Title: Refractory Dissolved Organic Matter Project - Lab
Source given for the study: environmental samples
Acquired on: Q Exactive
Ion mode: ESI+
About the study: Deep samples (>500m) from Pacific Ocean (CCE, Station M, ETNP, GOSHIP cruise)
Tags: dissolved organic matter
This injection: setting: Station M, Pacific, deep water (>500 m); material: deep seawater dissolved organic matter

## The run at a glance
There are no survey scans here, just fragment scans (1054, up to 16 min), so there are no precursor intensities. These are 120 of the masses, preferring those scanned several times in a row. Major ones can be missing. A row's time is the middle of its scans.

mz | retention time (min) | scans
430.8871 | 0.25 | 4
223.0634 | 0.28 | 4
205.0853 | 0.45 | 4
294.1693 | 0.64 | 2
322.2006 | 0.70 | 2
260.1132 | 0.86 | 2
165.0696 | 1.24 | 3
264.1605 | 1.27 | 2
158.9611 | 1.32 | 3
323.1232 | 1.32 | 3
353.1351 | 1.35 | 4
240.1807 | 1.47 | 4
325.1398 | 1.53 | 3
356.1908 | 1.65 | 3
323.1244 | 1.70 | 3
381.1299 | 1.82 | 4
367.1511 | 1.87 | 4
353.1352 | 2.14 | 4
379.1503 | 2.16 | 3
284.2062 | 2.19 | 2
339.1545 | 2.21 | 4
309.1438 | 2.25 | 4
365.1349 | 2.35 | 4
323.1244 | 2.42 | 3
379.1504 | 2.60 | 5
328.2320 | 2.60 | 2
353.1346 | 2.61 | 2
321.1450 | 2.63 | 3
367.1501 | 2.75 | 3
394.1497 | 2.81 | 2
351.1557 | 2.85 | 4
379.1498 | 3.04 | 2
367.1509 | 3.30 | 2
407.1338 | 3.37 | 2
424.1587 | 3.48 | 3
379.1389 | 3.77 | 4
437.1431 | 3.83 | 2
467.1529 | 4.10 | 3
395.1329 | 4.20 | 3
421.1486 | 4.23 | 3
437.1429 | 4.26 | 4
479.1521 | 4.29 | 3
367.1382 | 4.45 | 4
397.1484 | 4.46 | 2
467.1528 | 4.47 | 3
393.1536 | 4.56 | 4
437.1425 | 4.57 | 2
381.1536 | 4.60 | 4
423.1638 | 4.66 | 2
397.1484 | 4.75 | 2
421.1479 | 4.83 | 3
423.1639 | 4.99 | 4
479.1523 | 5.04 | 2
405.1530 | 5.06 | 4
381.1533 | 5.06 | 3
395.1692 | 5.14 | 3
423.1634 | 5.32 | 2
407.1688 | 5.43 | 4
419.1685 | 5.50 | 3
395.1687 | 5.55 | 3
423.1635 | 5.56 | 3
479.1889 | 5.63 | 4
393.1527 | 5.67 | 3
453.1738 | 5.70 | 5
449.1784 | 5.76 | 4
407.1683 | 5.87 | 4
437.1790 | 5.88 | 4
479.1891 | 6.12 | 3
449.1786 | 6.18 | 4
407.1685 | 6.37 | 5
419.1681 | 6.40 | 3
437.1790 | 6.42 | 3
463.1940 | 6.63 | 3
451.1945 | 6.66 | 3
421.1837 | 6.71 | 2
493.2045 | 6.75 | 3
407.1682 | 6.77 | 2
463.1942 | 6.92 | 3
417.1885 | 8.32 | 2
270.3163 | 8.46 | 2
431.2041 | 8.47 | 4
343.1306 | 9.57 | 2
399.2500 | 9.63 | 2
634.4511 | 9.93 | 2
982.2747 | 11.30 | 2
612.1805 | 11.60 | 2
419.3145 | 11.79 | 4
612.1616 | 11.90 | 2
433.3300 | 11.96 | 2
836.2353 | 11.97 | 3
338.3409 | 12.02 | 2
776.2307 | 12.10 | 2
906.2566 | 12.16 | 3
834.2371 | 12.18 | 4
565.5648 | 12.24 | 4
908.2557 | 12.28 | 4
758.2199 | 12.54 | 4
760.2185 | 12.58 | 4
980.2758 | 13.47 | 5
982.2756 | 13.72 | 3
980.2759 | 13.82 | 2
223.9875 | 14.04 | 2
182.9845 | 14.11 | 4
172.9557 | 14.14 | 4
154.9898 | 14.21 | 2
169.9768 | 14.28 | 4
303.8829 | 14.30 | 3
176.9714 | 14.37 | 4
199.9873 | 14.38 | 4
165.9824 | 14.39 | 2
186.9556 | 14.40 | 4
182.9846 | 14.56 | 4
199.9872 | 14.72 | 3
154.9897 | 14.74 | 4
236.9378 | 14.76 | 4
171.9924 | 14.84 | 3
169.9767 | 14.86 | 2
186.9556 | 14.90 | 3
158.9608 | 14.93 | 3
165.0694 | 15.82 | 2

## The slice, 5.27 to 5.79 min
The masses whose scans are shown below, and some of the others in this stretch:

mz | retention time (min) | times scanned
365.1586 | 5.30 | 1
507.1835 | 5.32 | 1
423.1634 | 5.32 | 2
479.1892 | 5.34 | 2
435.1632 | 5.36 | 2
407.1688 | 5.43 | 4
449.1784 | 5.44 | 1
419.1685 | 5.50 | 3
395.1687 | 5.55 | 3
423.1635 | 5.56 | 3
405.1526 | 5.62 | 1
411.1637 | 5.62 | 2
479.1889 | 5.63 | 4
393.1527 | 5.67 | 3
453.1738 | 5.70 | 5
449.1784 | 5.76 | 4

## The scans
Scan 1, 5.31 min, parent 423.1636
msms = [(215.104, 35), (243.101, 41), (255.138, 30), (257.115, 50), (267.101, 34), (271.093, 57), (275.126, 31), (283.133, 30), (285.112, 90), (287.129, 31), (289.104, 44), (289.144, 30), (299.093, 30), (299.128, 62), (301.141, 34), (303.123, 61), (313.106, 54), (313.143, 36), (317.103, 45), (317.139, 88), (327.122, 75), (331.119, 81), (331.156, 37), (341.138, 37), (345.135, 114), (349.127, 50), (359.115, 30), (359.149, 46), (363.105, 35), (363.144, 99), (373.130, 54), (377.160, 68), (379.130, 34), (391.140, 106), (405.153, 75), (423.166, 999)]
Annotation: Losses from the precursor: H2O to 405.153, C6H12O6 to 243.101. Formula: undetermined. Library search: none.

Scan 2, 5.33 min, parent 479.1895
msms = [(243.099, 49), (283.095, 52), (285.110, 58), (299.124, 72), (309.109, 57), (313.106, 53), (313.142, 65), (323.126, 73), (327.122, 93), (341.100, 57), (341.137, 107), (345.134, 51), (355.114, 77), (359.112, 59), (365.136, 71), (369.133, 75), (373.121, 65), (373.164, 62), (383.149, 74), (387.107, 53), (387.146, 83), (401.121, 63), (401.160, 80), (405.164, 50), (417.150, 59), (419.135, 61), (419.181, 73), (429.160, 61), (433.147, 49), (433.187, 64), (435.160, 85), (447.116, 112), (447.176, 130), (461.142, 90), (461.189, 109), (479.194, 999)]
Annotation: Losses from the precursor: C2H6O to 433.147. Best ion formula, uncertain: C24H31O10+.

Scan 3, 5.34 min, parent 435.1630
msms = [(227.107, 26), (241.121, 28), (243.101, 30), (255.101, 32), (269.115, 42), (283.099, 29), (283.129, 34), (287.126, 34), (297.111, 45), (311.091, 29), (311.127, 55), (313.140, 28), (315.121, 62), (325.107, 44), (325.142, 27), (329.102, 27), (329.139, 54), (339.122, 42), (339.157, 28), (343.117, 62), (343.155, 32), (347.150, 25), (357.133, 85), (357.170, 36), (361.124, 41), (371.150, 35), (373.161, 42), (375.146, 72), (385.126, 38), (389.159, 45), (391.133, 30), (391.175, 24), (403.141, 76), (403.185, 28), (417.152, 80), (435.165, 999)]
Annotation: Losses from the precursor: H2O to 417.152, C6H12O6 to 255.101. Best ion formula, uncertain: C22H27O9+. This scan alone may not settle the call.

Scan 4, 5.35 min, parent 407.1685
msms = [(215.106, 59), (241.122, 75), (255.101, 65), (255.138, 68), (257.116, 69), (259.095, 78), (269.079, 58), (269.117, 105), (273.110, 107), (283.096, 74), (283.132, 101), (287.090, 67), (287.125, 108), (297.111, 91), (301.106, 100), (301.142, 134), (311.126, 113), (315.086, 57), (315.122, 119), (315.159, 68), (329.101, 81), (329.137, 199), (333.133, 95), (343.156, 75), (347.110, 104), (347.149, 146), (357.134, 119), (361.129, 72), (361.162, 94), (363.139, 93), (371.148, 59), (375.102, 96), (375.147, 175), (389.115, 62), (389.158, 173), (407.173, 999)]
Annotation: Losses from the precursor: H2O to 389.158, CH2O2 to 361.162. Formula: undetermined. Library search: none.

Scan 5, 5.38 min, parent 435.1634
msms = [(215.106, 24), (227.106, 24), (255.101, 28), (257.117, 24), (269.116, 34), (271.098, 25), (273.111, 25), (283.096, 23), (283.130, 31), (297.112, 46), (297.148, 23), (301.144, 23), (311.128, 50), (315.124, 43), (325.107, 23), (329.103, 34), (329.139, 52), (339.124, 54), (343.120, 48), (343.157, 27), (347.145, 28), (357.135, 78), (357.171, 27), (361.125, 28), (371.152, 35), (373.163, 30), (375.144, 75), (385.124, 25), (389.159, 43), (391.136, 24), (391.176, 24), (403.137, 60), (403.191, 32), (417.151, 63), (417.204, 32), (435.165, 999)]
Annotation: Losses from the precursor: H2O to 417.151, CH4O to 403.137, C6H10O5 to 273.111. Best ion formula, uncertain: C22H27O9+.

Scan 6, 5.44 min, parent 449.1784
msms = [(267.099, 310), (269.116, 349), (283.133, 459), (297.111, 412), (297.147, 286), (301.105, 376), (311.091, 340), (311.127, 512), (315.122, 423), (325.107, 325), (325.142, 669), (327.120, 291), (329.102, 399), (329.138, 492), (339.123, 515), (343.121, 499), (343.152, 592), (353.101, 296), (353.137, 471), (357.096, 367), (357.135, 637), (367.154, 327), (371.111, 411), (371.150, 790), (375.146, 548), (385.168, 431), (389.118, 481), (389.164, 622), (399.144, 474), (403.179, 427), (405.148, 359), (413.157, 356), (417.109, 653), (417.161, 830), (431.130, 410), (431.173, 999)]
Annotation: Losses from the precursor: 2 H2O to 413.157, C6H12O6 to 269.116. Best ion formula, uncertain: C23H29O9+. This scan alone may not settle the call.

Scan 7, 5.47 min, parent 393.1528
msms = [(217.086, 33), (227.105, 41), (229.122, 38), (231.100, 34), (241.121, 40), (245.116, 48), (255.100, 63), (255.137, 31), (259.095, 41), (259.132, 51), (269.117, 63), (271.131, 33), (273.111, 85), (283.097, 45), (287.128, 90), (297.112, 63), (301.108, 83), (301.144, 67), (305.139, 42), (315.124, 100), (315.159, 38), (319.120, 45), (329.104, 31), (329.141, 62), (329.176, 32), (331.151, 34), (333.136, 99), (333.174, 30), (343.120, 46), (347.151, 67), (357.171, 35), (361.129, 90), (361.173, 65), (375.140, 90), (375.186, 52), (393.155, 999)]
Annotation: Losses from the precursor: C6H10O5 to 231.100. Best ion formula, uncertain: C20H25O8+. This scan alone may not settle the call.

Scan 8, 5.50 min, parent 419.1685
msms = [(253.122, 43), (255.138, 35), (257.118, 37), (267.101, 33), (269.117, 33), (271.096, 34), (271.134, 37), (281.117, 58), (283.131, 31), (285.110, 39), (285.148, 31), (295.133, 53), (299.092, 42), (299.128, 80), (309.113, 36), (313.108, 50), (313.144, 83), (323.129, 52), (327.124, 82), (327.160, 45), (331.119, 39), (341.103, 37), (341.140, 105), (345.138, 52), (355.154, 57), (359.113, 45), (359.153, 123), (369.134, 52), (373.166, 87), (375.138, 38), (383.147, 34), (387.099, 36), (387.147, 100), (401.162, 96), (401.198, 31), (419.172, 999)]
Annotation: Losses from the precursor: 2 H2O to 383.147. Formula: undetermined. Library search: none.

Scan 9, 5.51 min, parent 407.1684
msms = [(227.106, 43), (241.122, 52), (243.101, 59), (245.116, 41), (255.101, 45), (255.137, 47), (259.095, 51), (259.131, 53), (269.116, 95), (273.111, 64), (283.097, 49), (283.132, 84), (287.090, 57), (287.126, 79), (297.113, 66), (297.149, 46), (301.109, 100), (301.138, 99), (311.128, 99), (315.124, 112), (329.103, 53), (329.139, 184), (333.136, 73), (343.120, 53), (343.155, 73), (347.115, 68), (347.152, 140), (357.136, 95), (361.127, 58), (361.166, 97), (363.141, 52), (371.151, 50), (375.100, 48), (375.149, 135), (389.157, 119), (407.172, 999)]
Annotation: Losses from the precursor: H2O to 389.157, C6H10O5 to 245.116, C6H12O6 to 227.106. Formula: undetermined. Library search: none.

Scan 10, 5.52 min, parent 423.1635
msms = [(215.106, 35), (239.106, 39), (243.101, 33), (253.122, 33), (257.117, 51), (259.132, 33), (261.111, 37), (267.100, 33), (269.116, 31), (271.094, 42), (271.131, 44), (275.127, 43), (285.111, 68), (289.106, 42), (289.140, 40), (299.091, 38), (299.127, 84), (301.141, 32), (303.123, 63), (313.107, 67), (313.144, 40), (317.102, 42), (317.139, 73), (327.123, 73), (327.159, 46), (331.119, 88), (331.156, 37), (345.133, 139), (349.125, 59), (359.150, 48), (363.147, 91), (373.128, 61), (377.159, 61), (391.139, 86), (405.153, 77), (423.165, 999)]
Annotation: Losses from the precursor: H2O to 405.153, CH2O2 to 377.159, C6H10O5 to 261.111, C6H12O6 to 243.101. Likely formula C21H26O9 ([M+H]+, ion C21H27O9+).

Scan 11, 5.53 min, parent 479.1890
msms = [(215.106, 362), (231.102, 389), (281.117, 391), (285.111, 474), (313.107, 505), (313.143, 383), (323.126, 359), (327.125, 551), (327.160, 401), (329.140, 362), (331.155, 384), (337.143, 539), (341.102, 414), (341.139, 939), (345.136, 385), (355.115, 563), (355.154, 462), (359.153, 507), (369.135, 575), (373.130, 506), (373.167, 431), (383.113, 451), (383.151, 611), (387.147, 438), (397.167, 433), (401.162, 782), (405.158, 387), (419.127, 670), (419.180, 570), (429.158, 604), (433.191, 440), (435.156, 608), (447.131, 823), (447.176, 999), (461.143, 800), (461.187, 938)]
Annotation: Best ion formula, uncertain: C24H31O10+. This scan alone may not settle the call.

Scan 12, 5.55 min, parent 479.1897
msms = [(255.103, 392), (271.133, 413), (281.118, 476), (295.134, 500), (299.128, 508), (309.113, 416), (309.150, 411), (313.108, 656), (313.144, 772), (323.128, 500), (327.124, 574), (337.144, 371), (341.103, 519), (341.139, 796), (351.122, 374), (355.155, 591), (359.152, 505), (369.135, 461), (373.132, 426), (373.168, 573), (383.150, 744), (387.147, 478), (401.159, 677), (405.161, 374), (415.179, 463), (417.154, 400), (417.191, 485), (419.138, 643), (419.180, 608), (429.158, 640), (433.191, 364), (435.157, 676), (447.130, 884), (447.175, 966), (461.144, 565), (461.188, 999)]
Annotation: Composition C24H31O10+; not identified further. This scan alone may not settle the call.

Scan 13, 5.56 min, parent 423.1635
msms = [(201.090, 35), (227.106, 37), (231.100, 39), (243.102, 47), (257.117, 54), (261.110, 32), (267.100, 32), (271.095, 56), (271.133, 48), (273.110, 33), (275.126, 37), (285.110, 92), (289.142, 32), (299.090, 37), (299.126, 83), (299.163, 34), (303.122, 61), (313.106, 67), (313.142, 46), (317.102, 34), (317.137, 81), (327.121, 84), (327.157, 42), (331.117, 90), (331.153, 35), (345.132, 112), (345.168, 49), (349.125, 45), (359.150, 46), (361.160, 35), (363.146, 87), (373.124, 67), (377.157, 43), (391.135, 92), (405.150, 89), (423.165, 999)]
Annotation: Losses from the precursor: CH2O2 to 377.157, C6H10O5 to 261.110. Likely formula C21H26O9 ([M+H]+, ion C21H27O9+).

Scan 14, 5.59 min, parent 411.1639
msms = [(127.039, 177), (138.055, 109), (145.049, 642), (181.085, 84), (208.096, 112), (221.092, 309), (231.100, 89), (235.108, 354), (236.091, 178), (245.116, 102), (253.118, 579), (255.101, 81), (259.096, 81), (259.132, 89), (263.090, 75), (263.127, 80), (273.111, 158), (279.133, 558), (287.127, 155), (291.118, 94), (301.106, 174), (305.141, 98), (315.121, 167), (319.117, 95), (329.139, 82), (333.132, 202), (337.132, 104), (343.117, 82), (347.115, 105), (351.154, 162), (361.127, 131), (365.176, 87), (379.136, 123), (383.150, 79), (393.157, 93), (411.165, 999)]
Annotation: Losses from the precursor: C6H12O6 to 231.100. Best ion formula, uncertain: C20H27O9+.

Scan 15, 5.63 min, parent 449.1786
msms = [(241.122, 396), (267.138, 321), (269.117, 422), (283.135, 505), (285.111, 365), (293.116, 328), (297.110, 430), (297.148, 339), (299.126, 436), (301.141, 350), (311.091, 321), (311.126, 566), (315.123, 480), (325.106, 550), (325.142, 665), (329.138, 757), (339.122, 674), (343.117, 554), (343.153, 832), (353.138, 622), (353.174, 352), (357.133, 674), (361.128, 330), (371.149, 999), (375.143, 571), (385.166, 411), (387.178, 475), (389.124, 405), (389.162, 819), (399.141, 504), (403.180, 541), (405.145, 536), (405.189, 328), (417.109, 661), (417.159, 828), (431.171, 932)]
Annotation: Losses from the precursor: CO2 to 405.189. Composition C23H29O9+; not identified further. This scan alone may not settle the call.

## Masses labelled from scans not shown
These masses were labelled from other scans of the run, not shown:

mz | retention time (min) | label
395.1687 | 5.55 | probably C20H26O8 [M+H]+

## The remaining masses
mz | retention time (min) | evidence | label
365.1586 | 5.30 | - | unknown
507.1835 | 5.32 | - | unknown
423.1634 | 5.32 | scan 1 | unknown
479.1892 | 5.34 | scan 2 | tentatively C24H31O10+
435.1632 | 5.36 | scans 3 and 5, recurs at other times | tentatively C22H27O9+ (perhaps background, or a peak's tail)
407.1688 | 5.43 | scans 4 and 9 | unknown
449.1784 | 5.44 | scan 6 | tentatively C23H29O9+
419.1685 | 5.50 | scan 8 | unknown
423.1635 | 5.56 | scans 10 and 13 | probably C21H26O9 [M+H]+
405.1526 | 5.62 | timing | probably [M+H-H2O]+ of the molecule that gives 423.1635 (C21H26O9)
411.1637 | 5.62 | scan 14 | tentatively C20H27O9+
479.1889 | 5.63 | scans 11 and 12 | tentatively C24H31O10+
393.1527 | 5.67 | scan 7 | tentatively C20H25O8+
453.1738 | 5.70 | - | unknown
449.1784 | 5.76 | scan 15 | probably C23H29O9+

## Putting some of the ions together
- At 5.56 min, 2 masses probably come from one molecule, C21H26O9: 423.1635 [M+H]+ and 405.1526 [M+H-H2O]+.